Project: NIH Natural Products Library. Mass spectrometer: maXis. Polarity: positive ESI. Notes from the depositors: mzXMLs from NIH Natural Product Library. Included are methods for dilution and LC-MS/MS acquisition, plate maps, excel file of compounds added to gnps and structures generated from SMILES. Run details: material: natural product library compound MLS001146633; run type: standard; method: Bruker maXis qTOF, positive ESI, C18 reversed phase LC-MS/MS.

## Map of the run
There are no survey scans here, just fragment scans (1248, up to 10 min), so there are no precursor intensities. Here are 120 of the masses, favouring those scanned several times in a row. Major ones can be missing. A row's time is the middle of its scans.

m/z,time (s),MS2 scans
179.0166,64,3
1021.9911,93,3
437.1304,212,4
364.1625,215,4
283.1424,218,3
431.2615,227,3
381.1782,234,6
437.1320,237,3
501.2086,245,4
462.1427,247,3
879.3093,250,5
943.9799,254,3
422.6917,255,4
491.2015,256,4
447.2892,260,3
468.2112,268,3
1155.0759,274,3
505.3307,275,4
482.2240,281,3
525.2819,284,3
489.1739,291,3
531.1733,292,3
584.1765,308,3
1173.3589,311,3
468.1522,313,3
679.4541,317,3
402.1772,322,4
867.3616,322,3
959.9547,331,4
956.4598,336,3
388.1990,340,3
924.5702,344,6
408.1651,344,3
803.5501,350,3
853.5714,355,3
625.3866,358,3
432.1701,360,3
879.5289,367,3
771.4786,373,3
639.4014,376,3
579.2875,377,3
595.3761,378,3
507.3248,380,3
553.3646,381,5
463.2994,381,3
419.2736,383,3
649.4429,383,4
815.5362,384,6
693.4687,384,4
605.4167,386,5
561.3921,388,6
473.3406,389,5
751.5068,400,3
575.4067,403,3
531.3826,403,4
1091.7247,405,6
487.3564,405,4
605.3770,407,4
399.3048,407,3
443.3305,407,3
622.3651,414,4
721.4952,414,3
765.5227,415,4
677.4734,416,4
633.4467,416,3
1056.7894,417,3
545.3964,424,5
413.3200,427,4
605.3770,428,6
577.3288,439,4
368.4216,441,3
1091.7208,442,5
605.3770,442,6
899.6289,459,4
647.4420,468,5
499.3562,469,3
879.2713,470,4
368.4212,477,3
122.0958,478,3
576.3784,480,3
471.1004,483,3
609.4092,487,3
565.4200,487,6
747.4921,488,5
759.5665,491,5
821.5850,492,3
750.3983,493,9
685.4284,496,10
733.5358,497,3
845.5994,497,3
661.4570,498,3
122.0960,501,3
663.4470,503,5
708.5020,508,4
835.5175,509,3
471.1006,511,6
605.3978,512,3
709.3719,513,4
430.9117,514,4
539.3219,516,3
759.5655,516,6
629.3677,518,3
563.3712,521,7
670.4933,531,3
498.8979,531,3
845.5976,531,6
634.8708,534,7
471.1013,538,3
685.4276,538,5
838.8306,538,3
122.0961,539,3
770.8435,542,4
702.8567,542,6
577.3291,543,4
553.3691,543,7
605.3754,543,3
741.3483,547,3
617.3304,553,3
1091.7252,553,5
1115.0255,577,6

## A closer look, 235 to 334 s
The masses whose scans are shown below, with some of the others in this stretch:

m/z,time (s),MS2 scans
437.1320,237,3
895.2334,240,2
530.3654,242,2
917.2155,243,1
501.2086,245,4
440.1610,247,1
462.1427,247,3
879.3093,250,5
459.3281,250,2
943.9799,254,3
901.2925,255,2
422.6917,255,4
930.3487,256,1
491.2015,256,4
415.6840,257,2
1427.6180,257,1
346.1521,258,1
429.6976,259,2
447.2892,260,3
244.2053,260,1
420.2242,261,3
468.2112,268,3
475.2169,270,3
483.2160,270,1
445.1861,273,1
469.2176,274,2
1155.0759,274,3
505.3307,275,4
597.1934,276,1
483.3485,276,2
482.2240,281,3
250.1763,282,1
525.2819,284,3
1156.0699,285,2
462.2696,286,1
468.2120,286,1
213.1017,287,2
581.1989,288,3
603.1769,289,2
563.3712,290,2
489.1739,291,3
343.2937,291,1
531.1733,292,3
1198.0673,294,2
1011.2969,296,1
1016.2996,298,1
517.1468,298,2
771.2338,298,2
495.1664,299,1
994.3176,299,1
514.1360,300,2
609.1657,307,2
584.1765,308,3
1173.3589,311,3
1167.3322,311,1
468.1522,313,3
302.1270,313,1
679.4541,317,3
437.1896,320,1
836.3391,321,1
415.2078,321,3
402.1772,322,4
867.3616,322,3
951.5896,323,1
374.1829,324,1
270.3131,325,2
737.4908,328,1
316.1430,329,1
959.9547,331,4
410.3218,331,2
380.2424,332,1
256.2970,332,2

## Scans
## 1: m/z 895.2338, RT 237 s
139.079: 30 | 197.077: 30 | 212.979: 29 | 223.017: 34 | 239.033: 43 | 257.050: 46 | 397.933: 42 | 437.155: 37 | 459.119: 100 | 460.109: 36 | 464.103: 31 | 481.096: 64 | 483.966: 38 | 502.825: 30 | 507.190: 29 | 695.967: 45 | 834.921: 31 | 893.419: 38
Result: Likely formula C23H20N2O7 ([2M+Na]+, ion C46H40N4NaO14+). Another ion of the same compound would help confirm this.

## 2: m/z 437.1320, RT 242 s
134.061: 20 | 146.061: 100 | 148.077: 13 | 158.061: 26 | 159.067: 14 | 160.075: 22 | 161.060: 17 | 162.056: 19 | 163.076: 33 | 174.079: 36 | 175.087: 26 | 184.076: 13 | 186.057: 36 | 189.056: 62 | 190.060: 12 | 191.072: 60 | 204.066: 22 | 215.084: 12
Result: Comes out with scan 1, and the two masses fit one molecule, C23H20N2O7, as [2M+Na]+ there and [M+H]+ here. C23H20N2O7, [M+H]+, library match (level 2). SMILES CC(Oc1ccc2ccc(=O)oc2c1)C(=O)NC(Cc1c[nH]c2ccc(O)cc12)C(=O)O.
Assigned peaks: 204.066 = C11H10NO3+ (*C(Cc1c[nH]c2ccc(O)cc12)C(=O)O); 191.072 = C11H11O3+ (*C(C)Oc1ccc2ccc(=O)oc2c1); 189.056 = C11H9O3+ (*C(C)Oc1ccc2ccc(=O)oc2c1); 186.057 = C11H8NO2+; 184.076 = C12H10NO+; 175.087 = C10H11N2O+; 163.076 = C10H11O2+; 162.056 = C9H8NO2+; 161.060 = C10H9O2+; 160.075 = C10H10NO+; 159.067 = C7H11O4+; 158.061 = C10H8NO+; 148.077 = C9H10NO+ (*Cc1c[nH]c2ccc(O)cc12); 146.061 = C9H8NO+ (*Cc1c[nH]c2ccc(O)cc12); 134.061 = C8H8NO+ (*c1c[nH]c2ccc(O)cc12)

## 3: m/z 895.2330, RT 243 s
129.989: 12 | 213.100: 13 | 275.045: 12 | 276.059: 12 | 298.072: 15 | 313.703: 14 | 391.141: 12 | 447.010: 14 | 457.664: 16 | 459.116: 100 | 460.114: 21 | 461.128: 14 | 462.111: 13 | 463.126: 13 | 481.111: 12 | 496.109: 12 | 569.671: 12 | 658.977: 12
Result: Comes out with scan 2, and together they fit one molecule, C23H20N2O7, as [M+H]+ there and [2M+Na]+ here. Tentatively CC(Oc1ccc2ccc(=O)oc2c1)C(=O)NC(Cc1c[nH]c2ccc(O)cc12)C(=O)O (C23H20N2O7, [2M+Na]+). Another ion of the same compound would help confirm this.

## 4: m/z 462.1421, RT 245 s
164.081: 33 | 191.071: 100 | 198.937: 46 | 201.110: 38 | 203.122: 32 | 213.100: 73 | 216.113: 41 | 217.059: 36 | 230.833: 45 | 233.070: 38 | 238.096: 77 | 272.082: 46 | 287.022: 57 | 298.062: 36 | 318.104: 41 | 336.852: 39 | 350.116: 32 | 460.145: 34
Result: Tentatively COc1ccc(C=CC(=O)NC(=S)N2CC3CC(C2)c2cccc(=O)n2C3)cc1OC (C23H25N3O4S, [M+Na]+). Likely class: Lupin alkaloids. Another ion of the same compound would help confirm this.
Assigned peaks: 203.122 = C9H19N2OS+; 191.071 = C11H11O3+

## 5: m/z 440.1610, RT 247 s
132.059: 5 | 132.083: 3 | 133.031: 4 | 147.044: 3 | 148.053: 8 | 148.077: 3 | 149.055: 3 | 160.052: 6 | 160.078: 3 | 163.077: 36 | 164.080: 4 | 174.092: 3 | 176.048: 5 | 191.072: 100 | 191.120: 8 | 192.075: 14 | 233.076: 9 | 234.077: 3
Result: Elutes with scan 4, and together they fit one molecule, C23H25N3O4S, as [M+Na]+ there and [M+H]+ here. Level 2: C23H25N3O4S | [M+H]+ | N(C(=O)C=Cc1ccc(OC)c(OC)c1)C(=S)N1CC2CC(C1)c1cccc(=O)n1C2. (Alkaloids and derivatives / Lupin alkaloids).
Assigned peaks: 233.076 = C12H13N2OS+ (*C(=S)N1CC2CC(C1)c1cccc(=O)n1C2); 191.072 = C11H11O3+ (*C(=O)C=Cc1ccc(OC)c(OC)c1); 174.092 = C11H12NO+; 160.078 = C7H14NOS+; 160.052 = C8H6N3O+; 148.053 = C4H10N3OS+; 147.044 = C9H7O2+ coumaroyl acylium; 132.059 = C4H10N3S+

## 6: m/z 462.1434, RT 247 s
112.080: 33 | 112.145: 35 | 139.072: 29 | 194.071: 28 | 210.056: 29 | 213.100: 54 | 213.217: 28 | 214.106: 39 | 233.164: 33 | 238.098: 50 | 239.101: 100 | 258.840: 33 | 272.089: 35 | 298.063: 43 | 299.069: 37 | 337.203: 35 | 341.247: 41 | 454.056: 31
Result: Elutes with scan 5, and together they fit one molecule, C23H25N3O4S, as [M+H]+ there and [M+Na]+ here. Tentatively COc1ccc(C=CC(=O)NC(=S)N2CC3CC(C2)c2cccc(=O)n2C3)cc1OC (C23H25N3O4S, [M+Na]+). Likely class: Lupin alkaloids. Another ion of the same compound would help confirm this.

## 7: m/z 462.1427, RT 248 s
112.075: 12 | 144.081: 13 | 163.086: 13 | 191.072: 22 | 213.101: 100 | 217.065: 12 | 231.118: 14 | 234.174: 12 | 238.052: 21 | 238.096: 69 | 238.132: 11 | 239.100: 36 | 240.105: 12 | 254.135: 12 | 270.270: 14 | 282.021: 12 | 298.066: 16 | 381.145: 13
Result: Elutes with scan 5, and together they fit one molecule, C23H25N3O4S, as [M+H]+ there and [M+Na]+ here. Tentatively COc1ccc(C=CC(=O)NC(=S)N2CC3CC(C2)c2cccc(=O)n2C3)cc1OC (C23H25N3O4S, [M+Na]+). Another ion of the same compound would help confirm this.
Assigned peaks: 191.072 = C11H11O3+

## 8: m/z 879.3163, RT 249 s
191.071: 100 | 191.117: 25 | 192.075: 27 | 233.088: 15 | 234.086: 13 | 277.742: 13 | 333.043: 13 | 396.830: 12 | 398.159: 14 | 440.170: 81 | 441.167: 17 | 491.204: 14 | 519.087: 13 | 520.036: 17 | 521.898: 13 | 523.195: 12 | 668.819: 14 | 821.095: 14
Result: Appears at about the same time as scan 5, and the two masses fit one molecule, C23H25N3O4S, as [M+H]+ there and [2M+H]+ here. Tentatively COc1ccc(C=CC(=O)NC(=S)N2CC3CC(C2)c2cccc(=O)n2C3)cc1OC (C23H25N3O4S, [2M+H]+). Another ion of the same compound would help confirm this.
Assigned peaks: 191.117 = C11H15N2O+

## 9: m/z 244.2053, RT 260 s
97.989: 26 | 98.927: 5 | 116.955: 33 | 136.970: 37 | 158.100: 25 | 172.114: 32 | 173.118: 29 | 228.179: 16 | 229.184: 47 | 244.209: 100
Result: Best ion formula, uncertain: C17H26N+.

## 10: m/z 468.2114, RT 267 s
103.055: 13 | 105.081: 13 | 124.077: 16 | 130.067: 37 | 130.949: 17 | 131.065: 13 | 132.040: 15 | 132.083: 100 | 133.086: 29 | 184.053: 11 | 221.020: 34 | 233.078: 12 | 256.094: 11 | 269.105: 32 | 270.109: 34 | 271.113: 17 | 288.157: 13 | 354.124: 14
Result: Formula candidates: C23H29F3N3O4+ 0.30; C26H28F2N3O3+ 0.24. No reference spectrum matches.

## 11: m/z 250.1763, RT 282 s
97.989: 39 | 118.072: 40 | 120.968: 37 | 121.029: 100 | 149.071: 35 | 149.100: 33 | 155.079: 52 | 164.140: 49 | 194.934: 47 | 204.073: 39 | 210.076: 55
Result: Best ion formula, uncertain: C13H25NNaO2+. Another ion of the same compound would help confirm this. Much of the strong signal is not assigned to this ion.

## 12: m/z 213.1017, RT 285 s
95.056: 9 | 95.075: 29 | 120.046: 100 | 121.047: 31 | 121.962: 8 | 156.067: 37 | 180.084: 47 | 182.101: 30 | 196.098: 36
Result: Best ion formula, uncertain: C13H13N2O+.
Assigned peaks: 120.046 = C7H6NO+ loss of C6H7N

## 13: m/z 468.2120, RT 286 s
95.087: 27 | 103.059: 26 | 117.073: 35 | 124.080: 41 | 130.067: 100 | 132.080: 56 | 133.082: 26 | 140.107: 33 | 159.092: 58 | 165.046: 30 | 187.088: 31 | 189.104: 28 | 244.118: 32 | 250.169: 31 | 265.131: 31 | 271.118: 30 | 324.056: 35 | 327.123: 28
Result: Losses from the precursor: C8H13NO5 to 265.131. Small ions: 95.087 C7H11+. No confident formula. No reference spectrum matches.

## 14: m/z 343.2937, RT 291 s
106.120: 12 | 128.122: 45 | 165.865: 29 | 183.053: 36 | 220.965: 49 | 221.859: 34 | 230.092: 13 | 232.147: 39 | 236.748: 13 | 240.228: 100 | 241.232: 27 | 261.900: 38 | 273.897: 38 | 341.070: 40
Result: Best ion formula, uncertain: C19H39N2O3+. Much of the strong signal is not assigned to this ion.

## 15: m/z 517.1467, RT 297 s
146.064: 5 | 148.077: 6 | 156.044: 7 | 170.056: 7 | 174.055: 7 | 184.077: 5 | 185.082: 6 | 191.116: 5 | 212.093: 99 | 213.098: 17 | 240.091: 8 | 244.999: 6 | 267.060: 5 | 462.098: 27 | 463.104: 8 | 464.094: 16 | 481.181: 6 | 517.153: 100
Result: Formula candidates: C21H29N2O11S+ 0.12. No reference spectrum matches.

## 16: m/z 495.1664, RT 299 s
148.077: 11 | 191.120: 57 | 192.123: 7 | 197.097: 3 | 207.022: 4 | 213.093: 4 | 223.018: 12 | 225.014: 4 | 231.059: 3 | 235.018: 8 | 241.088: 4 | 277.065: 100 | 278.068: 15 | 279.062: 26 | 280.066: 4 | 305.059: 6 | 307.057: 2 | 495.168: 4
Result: C27H27ClN2O5, [M+H]+, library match (level 2). SMILES C=C(C)COc1cc2oc(=O)c(CC(=O)N3CC4CC(C3)c3cccc(=O)n3C4)c(C)c2cc1Cl Isomers are not excluded.
Assigned peaks: 495.168 = precursor; 277.065 = C15H14ClO3+ (*Cc1c(C)c2cc(Cl)c(OCC(=C)C)cc2oc1=O); 241.088 = C15H13O3+; 231.059 = C14H12ClO+; 213.093 = C14H13O2+; 197.097 = C14H13O+; 148.077 = C9H10NO+

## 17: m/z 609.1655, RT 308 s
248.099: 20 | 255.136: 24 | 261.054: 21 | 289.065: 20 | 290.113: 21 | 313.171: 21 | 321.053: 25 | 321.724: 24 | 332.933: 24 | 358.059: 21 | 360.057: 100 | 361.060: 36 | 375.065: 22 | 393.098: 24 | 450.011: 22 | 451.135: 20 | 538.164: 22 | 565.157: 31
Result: Formula candidates: C25H29N4O14+ 0.09. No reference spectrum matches.

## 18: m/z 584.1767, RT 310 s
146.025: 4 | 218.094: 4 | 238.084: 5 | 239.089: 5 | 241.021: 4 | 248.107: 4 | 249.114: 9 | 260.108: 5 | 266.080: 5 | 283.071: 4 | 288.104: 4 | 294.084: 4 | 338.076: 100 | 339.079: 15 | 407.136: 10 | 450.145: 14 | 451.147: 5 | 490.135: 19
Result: Formula candidates: C29H30NO12+ 0.10. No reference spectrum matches.

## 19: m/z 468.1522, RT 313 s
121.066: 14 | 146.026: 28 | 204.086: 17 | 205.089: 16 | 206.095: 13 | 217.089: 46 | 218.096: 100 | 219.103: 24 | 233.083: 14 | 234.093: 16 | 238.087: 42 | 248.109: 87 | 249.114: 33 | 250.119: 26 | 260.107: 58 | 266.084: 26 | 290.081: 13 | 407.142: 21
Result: Best ion formula, uncertain: C25H21F3N3O3+.
Structure candidates for C25H20F3N3O3 [M+H]+, most likely first: 0.19 COc1cccc(-c2ccc(CNC(=O)Nc3ccc(OC(F)(F)F)cc3)c3cnccc23)c1; 0.03 COc1ccc2cc(-c3ccc(CC(=O)Nc4cc(C5(C(F)(F)F)CC5)on4)cc3)cnc2c1; 0.78 something else
Assigned peaks: 266.084 = C16H12NO3+; 219.103 = C13H15O3+; 146.026 = C5H5FNO3+

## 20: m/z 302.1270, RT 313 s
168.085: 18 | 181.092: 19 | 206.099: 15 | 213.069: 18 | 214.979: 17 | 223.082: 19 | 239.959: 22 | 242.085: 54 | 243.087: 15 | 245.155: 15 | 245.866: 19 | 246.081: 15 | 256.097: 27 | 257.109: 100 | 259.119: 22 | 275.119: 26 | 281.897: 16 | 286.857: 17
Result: Losses from the precursor: HCN to 275.119, CH3NO to 257.109. No confident formula. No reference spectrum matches.

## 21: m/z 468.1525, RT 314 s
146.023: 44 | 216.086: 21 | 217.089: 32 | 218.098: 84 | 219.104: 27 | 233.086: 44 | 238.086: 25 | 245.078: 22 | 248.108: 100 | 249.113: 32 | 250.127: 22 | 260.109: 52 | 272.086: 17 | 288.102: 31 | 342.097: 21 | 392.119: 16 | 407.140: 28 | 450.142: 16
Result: Best ion formula, uncertain: C27H22N3O5+.
Structure candidates for C27H21N3O5 [M+H]+, most likely first: 0.20 COc1ccc(C2c3[nH]c4ccccc4c3CC3C(=O)N(c4ccccc4C(=O)O)C(=O)N32)cc1; 0.17 COc1cccc(C2c3[nH]c4ccccc4c3CC3C(=O)N(c4ccccc4C(=O)O)C(=O)N32)c1; 0.14 COc1cccc(C2c3[nH]c4ccccc4c3CC3C(=O)N(c4ccc(C(=O)O)cc4)C(=O)N32)c1; 0.49 something else
Assigned peaks: 450.142 = C27H20N3O4+ loss of H2O; 407.140 = C26H19N2O3+ loss of CH3NO2; 272.086 = C17H10N3O+ loss of C10H12O4; 260.109 = C18H14NO+; 248.108 = C17H14NO+; 238.086 = C15H12NO2+; 218.098 = C16H12N+

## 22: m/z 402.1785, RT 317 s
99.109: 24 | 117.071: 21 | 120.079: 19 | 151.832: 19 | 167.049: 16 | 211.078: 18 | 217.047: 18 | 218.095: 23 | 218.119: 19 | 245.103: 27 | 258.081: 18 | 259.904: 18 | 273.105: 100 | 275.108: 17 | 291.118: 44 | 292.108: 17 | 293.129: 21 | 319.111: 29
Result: Likely formula C24H23N3O3 ([M+H]+, ion C24H24N3O3+). A better scan would help confirm this.
Structure candidates for C24H23N3O3 [M+H]+, most likely first: 0.14 COc1ccccc1-c1nc(C(=O)NCC2CCCO2)cc2c1[nH]c1ccccc12; 0.11 COc1ccccc1-c1[nH]c(C(=O)NCC2CCCO2)cc2c3ccccc3nc1-2; 0.09 COc1cccc(-c2[nH]c(C(=O)NCC3CCCO3)cc3c4ccccc4nc2-3)c1; 0.08 COc1ccc(-c2[nH]c(C(=O)NCC3CCCO3)cc3c4ccccc4nc2-3)cc1; 0.03 COc1cccc(-c2nc(C(=O)NCC3CCCO3)cc3c2[nH]c2ccccc23)c1; 0.55 something else
Assigned peaks: 293.129 = C18H17N2O2+ loss of C6H7NO; 292.108 = C17H14N3O2+ loss of C7H10O; 291.118 = C23H15+; 273.105 = C18H13N2O+ loss of C6H11NO2; 218.119 = C13H16NO2+ loss of C11H8N2O; 211.078 = C14H11O2+ loss of C10H13N3O; 167.049 = C12H7O+; 117.071 = C9H9+

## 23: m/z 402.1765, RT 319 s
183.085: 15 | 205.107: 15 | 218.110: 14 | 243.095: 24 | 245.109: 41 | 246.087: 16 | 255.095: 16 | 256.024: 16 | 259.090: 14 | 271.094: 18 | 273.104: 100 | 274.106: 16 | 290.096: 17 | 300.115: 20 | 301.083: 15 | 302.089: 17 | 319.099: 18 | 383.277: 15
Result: Likely formula C24H23N3O3 ([M+H]+, ion C24H24N3O3+). A better scan would help confirm this.
Structure candidates for C24H23N3O3 [M+H]+, most likely first: 0.14 COc1ccccc1-c1nc(C(=O)NCC2CCCO2)cc2c1[nH]c1ccccc12; 0.11 COc1ccccc1-c1[nH]c(C(=O)NCC2CCCO2)cc2c3ccccc3nc1-2; 0.09 COc1cccc(-c2[nH]c(C(=O)NCC3CCCO3)cc3c4ccccc4nc2-3)c1; 0.08 COc1ccc(-c2[nH]c(C(=O)NCC3CCCO3)cc3c4ccccc4nc2-3)cc1; 0.03 COc1cccc(-c2nc(C(=O)NCC3CCCO3)cc3c2[nH]c2ccccc23)c1; 0.55 something else
Assigned peaks: 300.115 = C19H14N3O+ loss of C5H10O2; 273.104 = C18H13N2O+ loss of C6H11NO2; 259.090 = C17H11N2O+ loss of C7H13NO2; 255.095 = C18H11N2+ loss of C6H13NO3; 246.087 = C12H12N3O3+ loss of C12H12; 245.109 = C17H13N2+ loss of C7H11NO3; 243.095 = C17H11N2+ loss of C7H13NO3

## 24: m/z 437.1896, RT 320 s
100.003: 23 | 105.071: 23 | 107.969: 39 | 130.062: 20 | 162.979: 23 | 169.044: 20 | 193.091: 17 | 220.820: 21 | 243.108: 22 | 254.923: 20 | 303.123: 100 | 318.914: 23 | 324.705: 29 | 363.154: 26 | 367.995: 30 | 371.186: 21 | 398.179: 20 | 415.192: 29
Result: Best ion formula, uncertain: C24H30NaO6+. A better scan would help confirm this.

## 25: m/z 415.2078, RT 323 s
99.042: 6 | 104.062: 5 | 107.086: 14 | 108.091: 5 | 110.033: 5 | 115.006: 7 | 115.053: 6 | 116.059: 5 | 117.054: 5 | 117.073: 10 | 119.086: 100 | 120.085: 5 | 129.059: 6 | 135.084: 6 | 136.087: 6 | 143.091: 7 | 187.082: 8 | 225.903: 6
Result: [M+Na]+ of C22H32O6; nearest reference C1(CCC(=CC(=O)O)COC(C)=O)C(C=O)=CC(O)C2C(C)(C)CCCC12C, or a close isomer. Class: Lipids and lipid-like molecules / Prenol lipids.
Assigned peaks: 119.086 = C9H11+; 107.086 = C8H11+

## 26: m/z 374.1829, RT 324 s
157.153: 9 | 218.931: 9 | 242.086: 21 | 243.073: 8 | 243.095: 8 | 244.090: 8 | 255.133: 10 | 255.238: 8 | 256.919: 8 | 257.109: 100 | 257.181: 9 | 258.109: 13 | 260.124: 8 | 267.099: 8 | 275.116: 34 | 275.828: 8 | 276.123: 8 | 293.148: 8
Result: Best ion formula, uncertain: C23H24N3O2+.
Structure candidates for C23H23N3O2 [M+H]+, most likely first: 0.38 COCCCNC(=O)c1cc2c([nH]c3ccccc32)c(-c2ccc(C)cc2)n1; 0.62 something else
Assigned peaks: 275.116 = C18H15N2O+ loss of C5H9NO; 257.109 = C18H13N2+ loss of C5H11NO2; 244.090 = C16H10N3+ loss of C7H14O2; 243.095 = C17H11N2+ loss of C6H13NO2

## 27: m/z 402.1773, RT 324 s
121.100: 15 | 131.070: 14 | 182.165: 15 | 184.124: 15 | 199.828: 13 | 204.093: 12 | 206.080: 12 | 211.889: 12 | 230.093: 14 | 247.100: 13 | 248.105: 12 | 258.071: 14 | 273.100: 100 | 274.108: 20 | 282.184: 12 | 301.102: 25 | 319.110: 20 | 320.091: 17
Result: Likely formula C24H23N3O3 ([M+H]+, ion C24H24N3O3+). A better scan would help confirm this.
Structure candidates for C24H23N3O3 [M+H]+, most likely first: 0.14 COc1ccccc1-c1nc(C(=O)NCC2CCCO2)cc2c1[nH]c1ccccc12; 0.11 COc1ccccc1-c1[nH]c(C(=O)NCC2CCCO2)cc2c3ccccc3nc1-2; 0.09 COc1cccc(-c2[nH]c(C(=O)NCC3CCCO3)cc3c4ccccc4nc2-3)c1; 0.08 COc1ccc(-c2[nH]c(C(=O)NCC3CCCO3)cc3c4ccccc4nc2-3)cc1; 0.03 COc1cccc(-c2nc(C(=O)NCC3CCCO3)cc3c2[nH]c2ccccc23)c1; 0.55 something else
Assigned peaks: 273.100 = C18H13N2O+ loss of C6H11NO2; 230.093 = C12H12N3O2+ loss of C12H12O; 206.080 = C11H12NO3+ loss of C13H12N2; 131.070 = C6H11O3+; 121.100 = C9H13+

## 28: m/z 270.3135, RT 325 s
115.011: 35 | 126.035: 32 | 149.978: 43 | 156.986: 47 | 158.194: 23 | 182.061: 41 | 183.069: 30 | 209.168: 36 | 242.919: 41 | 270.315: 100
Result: Best ion formula, uncertain: C18H40N+. A better scan would help confirm this. Much of the strong signal is not assigned to this ion.

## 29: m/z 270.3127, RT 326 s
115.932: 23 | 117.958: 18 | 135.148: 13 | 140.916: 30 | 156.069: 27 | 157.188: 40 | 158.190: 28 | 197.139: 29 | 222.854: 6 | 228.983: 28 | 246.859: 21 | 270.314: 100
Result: Best ion formula, uncertain: C18H40N+. A better scan would help confirm this. Much of the strong signal is not assigned to this ion.

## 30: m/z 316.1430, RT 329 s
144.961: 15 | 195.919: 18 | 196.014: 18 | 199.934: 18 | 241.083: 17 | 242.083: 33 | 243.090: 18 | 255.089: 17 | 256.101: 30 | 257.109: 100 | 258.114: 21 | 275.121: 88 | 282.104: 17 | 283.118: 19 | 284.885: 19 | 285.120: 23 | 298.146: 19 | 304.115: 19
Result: Likely formula C20H17N3O ([M+H]+, ion C20H18N3O+).
Assigned peaks: 282.104 = C19H12N3+; 275.121 = C18H15N2O+ loss of C2H3N; 257.109 = C18H13N2+ loss of C2H5NO; 243.090 = C17H11N2+ loss of C3H7NO

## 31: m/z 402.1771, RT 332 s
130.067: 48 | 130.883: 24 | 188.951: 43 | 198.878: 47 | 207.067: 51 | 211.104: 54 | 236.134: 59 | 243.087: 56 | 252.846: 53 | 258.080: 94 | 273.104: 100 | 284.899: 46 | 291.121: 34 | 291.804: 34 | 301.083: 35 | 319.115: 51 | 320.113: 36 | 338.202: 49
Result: Likely formula C24H23N3O3 ([M+H]+, ion C24H24N3O3+). A better scan would help confirm this.
Structure candidates for C24H23N3O3 [M+H]+, most likely first: 0.11 COc1cccc(-c2[nH]c(C(=O)NCC3CCCO3)cc3c4ccccc4nc2-3)c1; 0.10 COc1ccccc1-c1nc(C(=O)NCC2CCCO2)cc2c1[nH]c1ccccc12; 0.07 COc1ccccc1-c1[nH]c(C(=O)NCC2CCCO2)cc2c3ccccc3nc1-2; 0.07 COc1cccc(-c2nc(C(=O)NCC3CCCO3)cc3c2[nH]c2ccccc23)c1; 0.05 COc1ccc(-c2[nH]c(C(=O)NCC3CCCO3)cc3c4ccccc4nc2-3)cc1; 0.60 something else
Assigned peaks: 291.121 = C23H15+; 273.104 = C18H13N2O+ loss of C6H11NO2; 130.067 = C9H8N+

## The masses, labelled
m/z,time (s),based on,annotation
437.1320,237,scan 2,"putatively CC(Oc1ccc2ccc(=O)oc2c1)C(=O)NC(Cc1c[nH]c2ccc(O)cc12)C(=O)O, C23H20N2O7 [M+H]+"
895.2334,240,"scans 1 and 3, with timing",probably [2M+Na]+ of the molecule that gives 437.1320 (C23H20N2O7)
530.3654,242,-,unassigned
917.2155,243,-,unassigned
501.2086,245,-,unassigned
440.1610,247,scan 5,"putatively COc1ccc(C=CC(=O)NC(=S)N2CC3CC(C2)c2cccc(=O)n2C3)cc1OC, C23H25N3O4S [M+H]+"
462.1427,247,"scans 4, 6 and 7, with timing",probably [M+Na]+ of the molecule that gives 440.1610 (C23H25N3O4S)
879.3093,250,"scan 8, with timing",probably [2M+H]+ of the molecule that gives 440.1610 (C23H25N3O4S)
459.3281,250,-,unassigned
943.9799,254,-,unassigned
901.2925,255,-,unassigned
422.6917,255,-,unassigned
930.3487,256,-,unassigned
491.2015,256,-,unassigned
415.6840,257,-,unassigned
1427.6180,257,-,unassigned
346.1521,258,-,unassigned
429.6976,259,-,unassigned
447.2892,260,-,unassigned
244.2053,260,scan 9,tentatively C17H26N+
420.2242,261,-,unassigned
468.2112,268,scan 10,unassigned
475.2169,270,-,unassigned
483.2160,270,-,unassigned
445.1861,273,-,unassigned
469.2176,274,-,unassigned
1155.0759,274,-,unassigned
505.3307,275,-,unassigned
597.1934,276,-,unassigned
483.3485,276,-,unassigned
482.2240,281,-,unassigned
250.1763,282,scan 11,tentatively C13H25NNaO2+ (the spectrum may be mixed)
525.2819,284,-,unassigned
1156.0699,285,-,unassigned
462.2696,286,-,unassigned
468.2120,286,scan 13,unassigned
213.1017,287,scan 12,tentatively C13H13N2O+
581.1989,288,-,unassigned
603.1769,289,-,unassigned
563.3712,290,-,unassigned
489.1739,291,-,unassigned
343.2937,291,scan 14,tentatively C19H39N2O3+ (the spectrum may be mixed)
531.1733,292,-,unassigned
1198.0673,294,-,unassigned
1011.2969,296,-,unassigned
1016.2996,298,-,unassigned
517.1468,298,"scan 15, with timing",probably [M+Na]+ of the molecule that gives 495.1664 (C27H27ClN2O5)
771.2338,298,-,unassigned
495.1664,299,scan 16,"putatively C=C(C)COc1cc2oc(=O)c(CC(=O)N3CC4CC(C3)c3cccc(=O)n3C4)c(C)c2cc1Cl, C27H27ClN2O5 [M+H]+"
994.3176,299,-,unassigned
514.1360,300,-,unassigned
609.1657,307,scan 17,unassigned
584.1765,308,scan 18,unassigned
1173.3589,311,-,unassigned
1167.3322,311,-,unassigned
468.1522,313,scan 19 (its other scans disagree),tentatively C25H21F3N3O3+
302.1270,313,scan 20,unassigned
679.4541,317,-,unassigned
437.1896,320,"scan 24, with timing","tentatively C24H30NaO6+, though it may just be [M+2Na-H]+ of the molecule that gives 415.2078 (C22H32O6)"
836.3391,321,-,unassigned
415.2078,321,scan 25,"tentatively CC(=O)OCC(=CC(=O)O)CCC1C(C=O)=CC(O)C2C(C)(C)CCCC12C or an isomer, C22H32O6 [M+Na]+"
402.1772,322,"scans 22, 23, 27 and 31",probably C24H23N3O3 [M+H]+
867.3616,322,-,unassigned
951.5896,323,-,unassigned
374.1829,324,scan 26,tentatively C23H24N3O2+
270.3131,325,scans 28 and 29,tentatively C18H40N+ (the spectrum may be mixed)
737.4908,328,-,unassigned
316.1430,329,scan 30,probably C20H17N3O [M+H]+
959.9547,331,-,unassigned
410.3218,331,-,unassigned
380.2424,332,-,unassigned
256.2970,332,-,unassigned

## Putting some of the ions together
- At 237 s, 2 masses probably come from one molecule, putatively CC(Oc1ccc2ccc(=O)oc2c1)C(=O)NC(Cc1c[nH]c2ccc(O)cc12)C(=O)O (C23H20N2O7): 437.1320 [M+H]+ and 895.2334 [2M+Na]+.
- At 247 s, 3 masses probably come from one molecule, putatively COc1ccc(C=CC(=O)NC(=S)N2CC3CC(C2)c2cccc(=O)n2C3)cc1OC (C23H25N3O4S): 440.1610 [M+H]+, 462.1427 [M+Na]+ and 879.3093 [2M+H]+.
- At 299 s, 2 masses probably come from one molecule, putatively C=C(C)COc1cc2oc(=O)c(CC(=O)N3CC4CC(C3)c3cccc(=O)n3C4)c(C)c2cc1Cl (C27H27ClN2O5): 495.1664 [M+H]+ and 517.1468 [M+Na]+.